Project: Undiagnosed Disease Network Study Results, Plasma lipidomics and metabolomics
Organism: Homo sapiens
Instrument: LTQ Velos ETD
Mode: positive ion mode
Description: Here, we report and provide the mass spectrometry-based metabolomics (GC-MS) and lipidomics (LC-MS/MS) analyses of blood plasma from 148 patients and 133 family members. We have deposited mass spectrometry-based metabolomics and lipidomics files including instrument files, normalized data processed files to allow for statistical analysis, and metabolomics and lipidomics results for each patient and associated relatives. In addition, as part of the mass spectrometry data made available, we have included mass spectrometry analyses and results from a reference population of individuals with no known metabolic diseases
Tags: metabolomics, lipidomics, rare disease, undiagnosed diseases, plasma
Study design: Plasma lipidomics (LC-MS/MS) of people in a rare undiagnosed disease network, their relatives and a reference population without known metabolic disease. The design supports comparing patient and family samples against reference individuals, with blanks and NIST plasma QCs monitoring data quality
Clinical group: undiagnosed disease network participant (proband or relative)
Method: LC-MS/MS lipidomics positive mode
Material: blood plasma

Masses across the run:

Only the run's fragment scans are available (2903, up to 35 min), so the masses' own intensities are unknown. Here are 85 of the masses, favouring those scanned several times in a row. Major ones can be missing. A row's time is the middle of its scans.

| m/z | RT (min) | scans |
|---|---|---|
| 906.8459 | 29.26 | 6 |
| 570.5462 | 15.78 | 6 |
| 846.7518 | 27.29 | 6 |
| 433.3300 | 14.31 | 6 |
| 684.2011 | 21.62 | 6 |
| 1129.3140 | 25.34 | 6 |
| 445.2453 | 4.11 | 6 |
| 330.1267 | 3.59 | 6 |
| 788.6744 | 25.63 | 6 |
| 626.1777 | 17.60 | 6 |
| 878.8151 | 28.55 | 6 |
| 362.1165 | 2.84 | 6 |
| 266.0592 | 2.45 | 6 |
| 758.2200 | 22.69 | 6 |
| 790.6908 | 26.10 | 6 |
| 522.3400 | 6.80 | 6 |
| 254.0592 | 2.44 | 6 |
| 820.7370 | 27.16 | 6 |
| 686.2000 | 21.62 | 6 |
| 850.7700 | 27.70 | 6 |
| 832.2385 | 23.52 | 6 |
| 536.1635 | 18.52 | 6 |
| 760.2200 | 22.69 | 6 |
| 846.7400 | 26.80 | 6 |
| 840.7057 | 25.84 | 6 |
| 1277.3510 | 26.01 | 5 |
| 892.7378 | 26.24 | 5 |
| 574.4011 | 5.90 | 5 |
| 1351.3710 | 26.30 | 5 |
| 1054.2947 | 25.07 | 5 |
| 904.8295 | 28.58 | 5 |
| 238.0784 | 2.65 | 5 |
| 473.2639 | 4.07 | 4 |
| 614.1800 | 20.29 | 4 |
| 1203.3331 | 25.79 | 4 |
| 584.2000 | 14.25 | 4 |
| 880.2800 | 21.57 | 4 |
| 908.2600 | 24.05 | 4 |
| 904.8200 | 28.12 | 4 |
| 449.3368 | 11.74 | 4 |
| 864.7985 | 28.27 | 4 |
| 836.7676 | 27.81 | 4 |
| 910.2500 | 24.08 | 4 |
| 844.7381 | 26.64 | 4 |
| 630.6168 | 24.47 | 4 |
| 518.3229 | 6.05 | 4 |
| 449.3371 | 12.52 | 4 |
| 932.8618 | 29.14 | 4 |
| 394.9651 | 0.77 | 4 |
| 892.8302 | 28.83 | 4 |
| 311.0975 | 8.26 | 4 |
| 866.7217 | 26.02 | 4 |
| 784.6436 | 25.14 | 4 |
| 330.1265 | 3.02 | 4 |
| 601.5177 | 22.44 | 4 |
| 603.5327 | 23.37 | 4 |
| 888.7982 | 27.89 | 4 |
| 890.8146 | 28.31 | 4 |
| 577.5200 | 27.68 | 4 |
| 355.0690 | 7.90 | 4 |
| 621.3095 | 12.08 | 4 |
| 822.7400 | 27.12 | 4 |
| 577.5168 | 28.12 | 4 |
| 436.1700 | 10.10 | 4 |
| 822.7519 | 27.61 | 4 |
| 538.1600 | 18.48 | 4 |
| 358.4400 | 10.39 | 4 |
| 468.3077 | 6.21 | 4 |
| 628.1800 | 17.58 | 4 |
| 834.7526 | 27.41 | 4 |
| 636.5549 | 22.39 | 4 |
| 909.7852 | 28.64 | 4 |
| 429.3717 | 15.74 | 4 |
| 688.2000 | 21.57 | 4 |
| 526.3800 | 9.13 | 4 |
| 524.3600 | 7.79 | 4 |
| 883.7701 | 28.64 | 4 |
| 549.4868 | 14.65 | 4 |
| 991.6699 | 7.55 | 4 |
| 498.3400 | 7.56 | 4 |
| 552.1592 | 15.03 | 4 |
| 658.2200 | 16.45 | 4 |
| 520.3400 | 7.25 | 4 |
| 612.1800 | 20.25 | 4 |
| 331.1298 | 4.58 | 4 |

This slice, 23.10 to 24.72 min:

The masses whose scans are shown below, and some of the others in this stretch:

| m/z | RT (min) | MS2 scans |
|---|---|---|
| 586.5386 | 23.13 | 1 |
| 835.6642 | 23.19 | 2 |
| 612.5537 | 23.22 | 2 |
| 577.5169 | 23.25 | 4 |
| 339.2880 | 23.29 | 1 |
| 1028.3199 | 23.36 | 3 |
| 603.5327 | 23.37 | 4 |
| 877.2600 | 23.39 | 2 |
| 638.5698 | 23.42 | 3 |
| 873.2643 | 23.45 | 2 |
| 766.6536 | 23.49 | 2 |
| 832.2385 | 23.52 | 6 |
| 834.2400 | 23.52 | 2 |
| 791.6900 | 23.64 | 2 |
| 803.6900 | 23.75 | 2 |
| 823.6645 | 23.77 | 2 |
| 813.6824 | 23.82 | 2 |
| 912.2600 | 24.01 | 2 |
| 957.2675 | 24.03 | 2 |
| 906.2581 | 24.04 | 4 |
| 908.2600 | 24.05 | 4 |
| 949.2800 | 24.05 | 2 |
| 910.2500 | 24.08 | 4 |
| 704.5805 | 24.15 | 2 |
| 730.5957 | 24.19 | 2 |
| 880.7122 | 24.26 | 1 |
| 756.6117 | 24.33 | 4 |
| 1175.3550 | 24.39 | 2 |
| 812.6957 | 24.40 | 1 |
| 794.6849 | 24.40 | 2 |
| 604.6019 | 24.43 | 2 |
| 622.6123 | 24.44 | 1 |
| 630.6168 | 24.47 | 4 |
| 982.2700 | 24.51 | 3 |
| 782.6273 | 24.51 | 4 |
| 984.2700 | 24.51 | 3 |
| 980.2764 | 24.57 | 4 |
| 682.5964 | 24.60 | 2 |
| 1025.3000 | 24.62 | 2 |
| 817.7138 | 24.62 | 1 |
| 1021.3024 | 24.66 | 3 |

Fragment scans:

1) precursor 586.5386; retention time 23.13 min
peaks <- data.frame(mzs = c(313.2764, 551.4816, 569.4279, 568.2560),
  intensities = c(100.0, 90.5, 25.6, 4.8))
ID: Composition C35H72NO5+; not identified further. Some main peaks are unassigned, so the spectrum may be mixed.

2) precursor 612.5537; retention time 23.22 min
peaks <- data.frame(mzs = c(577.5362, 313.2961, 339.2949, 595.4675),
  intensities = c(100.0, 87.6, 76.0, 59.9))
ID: Composition C37H74NO5+; not identified further.

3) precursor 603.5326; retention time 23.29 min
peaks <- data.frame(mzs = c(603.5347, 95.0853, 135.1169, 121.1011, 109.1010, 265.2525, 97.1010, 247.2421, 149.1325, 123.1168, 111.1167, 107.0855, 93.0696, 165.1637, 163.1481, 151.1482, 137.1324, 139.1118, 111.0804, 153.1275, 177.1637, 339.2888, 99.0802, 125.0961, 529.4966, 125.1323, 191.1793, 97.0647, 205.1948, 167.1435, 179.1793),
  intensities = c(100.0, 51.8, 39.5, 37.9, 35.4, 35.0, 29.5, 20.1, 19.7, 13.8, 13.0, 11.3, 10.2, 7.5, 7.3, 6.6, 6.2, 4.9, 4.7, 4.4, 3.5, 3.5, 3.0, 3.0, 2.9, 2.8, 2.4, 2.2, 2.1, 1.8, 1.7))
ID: Ion C39H71O4+, likely [M+H-H2O]+ of C39H72O5; structure open. Estimated probability 0.96. Likely class: Glycerolipids.
Fragment ions:
93.0696 C7H9+
95.0853 C7H11+
97.0647 C6H9O+
97.1010 C7H13+
99.0802 C6H11O+
107.0855 C8H11+
109.1010 C8H13+
111.0804 C7H11O+
111.1167 C8H15+
121.1011 C9H13+
123.1168 C9H15+
125.0961 C8H13O+
125.1323 C9H17+
135.1169 C10H15+
137.1324 C10H17+
139.1118 C9H15O+
149.1325 C11H17+
151.1482 C11H19+
153.1275 C10H17O+
163.1481 C12H19+
165.1637 C12H21+
177.1637 C13H21+
191.1793 C14H23+
205.1948 C15H25+
247.2421 C18H31+
265.2525 C18H33O+
339.2888 C21H39O3+
529.4966 C36H65O2+
603.5347 C39H71O4+ precursor

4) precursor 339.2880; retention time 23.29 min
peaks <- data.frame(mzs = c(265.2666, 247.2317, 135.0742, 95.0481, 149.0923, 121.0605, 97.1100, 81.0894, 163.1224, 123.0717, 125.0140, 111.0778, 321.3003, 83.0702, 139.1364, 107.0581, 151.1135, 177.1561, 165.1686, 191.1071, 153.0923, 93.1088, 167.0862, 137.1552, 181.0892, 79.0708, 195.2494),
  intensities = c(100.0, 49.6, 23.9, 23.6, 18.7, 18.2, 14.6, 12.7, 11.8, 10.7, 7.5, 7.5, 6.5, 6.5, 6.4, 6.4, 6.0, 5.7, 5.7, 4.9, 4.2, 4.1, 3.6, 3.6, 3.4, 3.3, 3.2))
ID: Ion formula probably C21H39O3+. A better scan would help confirm this. Some main peaks are unassigned, so the spectrum may be mixed.

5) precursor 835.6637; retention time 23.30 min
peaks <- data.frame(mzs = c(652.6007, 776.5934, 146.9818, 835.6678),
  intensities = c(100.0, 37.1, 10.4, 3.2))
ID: [M+Na]+ of SM 42:2;O2, C47H93N2O6P. Estimated probability 0.95.
Fragment ions:
146.9818 C2H5NaO4P+
776.5934 C44H84NNaO6P+
835.6678 C47H93N2NaO6P+ precursor

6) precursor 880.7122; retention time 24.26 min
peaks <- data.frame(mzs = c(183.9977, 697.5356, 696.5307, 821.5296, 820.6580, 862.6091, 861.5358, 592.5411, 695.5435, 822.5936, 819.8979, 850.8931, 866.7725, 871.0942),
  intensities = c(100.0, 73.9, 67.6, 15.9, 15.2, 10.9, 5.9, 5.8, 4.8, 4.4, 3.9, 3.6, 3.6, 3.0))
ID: Composition C52H99NO7P+; not identified further. A better scan would help confirm this.

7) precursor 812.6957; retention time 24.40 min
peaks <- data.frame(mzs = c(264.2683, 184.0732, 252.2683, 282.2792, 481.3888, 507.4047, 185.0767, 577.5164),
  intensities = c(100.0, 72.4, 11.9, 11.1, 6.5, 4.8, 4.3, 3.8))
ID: The fragments point to hexosylceramide: HexCer 18:1;O2/24:0, C48H93NO8, [M+H]+.
Fragment ions:
252.2683 C17H34N+
264.2683 C18H34N+
282.2792 C18H36NO+
481.3888 C29H53O5+

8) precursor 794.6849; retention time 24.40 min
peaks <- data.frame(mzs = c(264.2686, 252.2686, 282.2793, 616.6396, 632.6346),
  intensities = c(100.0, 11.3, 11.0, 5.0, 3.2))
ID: Ion C48H92NO7+, likely [M+H-H2O]+ of C48H93NO8; structure open. Estimated probability 0.99. Likely class: Sphingolipids.
Fragment ions:
252.2686 C17H34N+
264.2686 C18H34N+
282.2793 C18H36NO+
616.6396 C42H82NO+

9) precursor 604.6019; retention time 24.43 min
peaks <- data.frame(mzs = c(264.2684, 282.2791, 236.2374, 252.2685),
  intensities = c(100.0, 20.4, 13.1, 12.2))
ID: Lipid: Cer 18:1;O2/22:0 (C40H79NO3, [M+H-H2O]+). Double-bond positions are not determined.
Fragment ions:
236.2374 C16H30N+
252.2685 C17H34N+
264.2684 C18H34N+
282.2791 C18H36NO+

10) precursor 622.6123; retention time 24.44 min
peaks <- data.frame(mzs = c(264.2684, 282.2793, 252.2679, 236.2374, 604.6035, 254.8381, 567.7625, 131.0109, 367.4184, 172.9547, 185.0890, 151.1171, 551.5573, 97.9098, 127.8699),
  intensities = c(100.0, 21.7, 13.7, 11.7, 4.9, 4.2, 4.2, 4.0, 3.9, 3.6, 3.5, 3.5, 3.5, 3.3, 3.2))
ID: Comes out with scan 9, and the two masses fit one molecule, C40H79NO3, as [M+H-H2O]+ there and [M+H]+ here. ceramide; Cer 18:1;O2/22:0; C40H79NO3; [M+H]+.
Fragment ions:
236.2374 C16H30N+
252.2679 C17H34N+
264.2684 C18H34N+
282.2793 C18H36NO+
604.6035 C40H78NO2+

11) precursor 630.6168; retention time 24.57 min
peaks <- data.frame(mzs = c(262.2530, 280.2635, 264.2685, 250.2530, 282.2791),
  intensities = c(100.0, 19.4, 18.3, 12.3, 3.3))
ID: Composition C42H80NO2+; not identified further. Estimated probability 1.00.
Fragment ions:
250.2530 C17H32N+
262.2530 C18H32N+
264.2685 C18H34N+
280.2635 C18H34NO+

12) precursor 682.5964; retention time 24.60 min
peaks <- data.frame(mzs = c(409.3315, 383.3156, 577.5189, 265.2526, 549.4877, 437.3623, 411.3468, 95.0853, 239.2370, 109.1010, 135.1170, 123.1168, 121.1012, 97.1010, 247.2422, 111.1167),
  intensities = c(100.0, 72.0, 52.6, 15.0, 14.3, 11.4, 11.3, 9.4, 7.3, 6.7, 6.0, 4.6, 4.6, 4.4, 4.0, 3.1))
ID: [M+NH4]+ of TG 38:1, C41H76O6 (rule-based lipid annotation).
Fragment ions:
95.0853 C7H11+
97.1010 C7H13+
109.1010 C8H13+
121.1012 C9H13+
123.1168 C9H15+
135.1170 C10H15+
239.2370 C16H31O+
247.2422 C18H31+
265.2526 C18H33O+
383.3156 C23H43O4+
409.3315 C25H45O4+
411.3468 C25H47O4+
437.3623 C27H49O4+
549.4877 C35H65O4+
577.5189 C37H69O4+

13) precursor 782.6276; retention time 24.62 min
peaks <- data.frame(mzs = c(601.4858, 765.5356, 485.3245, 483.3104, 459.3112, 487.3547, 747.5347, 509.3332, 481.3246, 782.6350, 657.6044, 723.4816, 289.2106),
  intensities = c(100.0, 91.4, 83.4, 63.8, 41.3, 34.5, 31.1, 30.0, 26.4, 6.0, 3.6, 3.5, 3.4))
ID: Composition C49H84NO6+; not identified further. A better scan would help confirm this.

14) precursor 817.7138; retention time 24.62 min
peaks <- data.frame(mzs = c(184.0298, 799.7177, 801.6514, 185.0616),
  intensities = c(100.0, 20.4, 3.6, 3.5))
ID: Composition C47H98N2O6P+; not identified further. A better scan would help confirm this.

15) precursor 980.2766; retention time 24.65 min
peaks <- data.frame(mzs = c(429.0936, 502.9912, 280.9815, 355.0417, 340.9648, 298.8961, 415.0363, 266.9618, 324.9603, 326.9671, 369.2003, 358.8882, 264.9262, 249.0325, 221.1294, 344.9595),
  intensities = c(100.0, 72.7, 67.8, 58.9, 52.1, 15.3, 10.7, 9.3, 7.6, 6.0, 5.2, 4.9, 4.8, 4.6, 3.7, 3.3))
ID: Ion C45H51NNaO22+, likely [M+Na]+ of C45H51NO22; structure open. A better scan would help confirm this. Estimated probability 0.90.
Fragment ions:
355.0417 C16H12NaO8+
429.0936 C23H18NaO7+

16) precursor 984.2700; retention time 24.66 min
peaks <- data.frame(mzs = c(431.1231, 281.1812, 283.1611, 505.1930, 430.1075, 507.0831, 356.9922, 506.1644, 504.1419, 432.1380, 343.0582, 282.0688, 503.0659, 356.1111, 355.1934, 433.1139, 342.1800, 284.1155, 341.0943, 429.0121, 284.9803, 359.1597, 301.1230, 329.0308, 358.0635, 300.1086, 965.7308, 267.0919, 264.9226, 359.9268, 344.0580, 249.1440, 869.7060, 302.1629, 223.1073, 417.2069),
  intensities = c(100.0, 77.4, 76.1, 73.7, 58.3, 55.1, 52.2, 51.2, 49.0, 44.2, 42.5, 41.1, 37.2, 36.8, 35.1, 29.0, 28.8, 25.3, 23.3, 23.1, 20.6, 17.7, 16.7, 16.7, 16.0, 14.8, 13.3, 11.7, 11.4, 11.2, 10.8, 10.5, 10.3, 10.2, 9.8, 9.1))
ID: Likely siloxane background ion. A better scan would help confirm this. Estimated probability 0.93.

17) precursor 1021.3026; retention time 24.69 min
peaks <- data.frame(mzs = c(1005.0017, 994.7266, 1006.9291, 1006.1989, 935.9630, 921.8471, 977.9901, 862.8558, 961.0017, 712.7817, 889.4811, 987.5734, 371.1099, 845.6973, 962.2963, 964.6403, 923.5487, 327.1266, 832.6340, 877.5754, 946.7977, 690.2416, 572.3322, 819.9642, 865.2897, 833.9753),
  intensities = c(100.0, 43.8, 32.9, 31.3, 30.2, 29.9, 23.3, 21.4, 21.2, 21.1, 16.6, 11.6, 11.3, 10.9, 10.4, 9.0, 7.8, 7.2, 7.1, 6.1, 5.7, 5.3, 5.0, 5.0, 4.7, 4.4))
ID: Ion formula probably C47H54N2NaO22+. Another ion of the same compound would help confirm this. Some main peaks are unassigned, so the spectrum may be mixed.

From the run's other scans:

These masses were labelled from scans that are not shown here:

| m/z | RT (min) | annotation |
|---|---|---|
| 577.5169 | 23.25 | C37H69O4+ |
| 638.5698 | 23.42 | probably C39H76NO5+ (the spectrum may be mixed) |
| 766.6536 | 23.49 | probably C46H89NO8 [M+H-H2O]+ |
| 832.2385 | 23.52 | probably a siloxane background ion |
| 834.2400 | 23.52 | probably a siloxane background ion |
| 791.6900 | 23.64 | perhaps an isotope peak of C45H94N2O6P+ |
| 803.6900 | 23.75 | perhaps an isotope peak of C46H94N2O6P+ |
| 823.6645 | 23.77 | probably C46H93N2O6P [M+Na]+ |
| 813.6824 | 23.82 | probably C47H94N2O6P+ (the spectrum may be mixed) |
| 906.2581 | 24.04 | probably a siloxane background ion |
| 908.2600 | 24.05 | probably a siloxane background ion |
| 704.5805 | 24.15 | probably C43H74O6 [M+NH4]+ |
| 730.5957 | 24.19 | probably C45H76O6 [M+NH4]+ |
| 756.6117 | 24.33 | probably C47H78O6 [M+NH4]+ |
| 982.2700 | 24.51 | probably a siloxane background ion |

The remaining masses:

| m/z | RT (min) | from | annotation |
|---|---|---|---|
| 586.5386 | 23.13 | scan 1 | probably C35H72NO5+ (the spectrum may be mixed) |
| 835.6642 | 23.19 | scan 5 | SM 42:2;O2, C47H93N2O6P [M+Na]+ |
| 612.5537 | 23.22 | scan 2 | probably C37H74NO5+ |
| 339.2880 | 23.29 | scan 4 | tentatively C21H39O3+ (the spectrum may be mixed) |
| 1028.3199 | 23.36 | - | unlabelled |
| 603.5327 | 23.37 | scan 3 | probably C39H72O5 [M+H-H2O]+ |
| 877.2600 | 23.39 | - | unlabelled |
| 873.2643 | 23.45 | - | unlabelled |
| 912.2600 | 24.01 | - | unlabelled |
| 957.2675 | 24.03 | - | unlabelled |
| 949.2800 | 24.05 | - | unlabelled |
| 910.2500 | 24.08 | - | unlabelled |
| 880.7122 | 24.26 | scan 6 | probably C52H99NO7P+ |
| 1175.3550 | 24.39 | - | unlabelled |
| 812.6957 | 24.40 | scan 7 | HexCer 18:1;O2/24:0, C48H93NO8 [M+H]+ |
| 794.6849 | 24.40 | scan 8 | probably C48H93NO8 [M+H-H2O]+ |
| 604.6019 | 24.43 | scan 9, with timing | probably [M+H-H2O]+ of the molecule that gives 622.6123 (Cer 18:1;O2/22:0) |
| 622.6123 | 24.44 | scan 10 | Cer 18:1;O2/22:0, C40H79NO3 [M+H]+ |
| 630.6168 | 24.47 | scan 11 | C42H80NO2+ |
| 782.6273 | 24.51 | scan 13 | probably C49H84NO6+ |
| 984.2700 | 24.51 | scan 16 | probably a siloxane background ion |
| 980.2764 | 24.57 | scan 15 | probably C45H51NO22 [M+Na]+ |
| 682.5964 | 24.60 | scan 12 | TG 38:1, C41H76O6 [M+NH4]+ |
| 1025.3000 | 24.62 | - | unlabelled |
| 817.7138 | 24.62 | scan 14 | probably C47H98N2O6P+ |
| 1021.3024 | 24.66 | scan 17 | tentatively C47H54N2NaO22+ (the spectrum may be mixed) |

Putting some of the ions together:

- At 24.44 min, 2 masses probably come from one molecule, Cer 18:1;O2/22:0 (C40H79NO3): 622.6123 [M+H]+ and 604.6019 [M+H-H2O]+.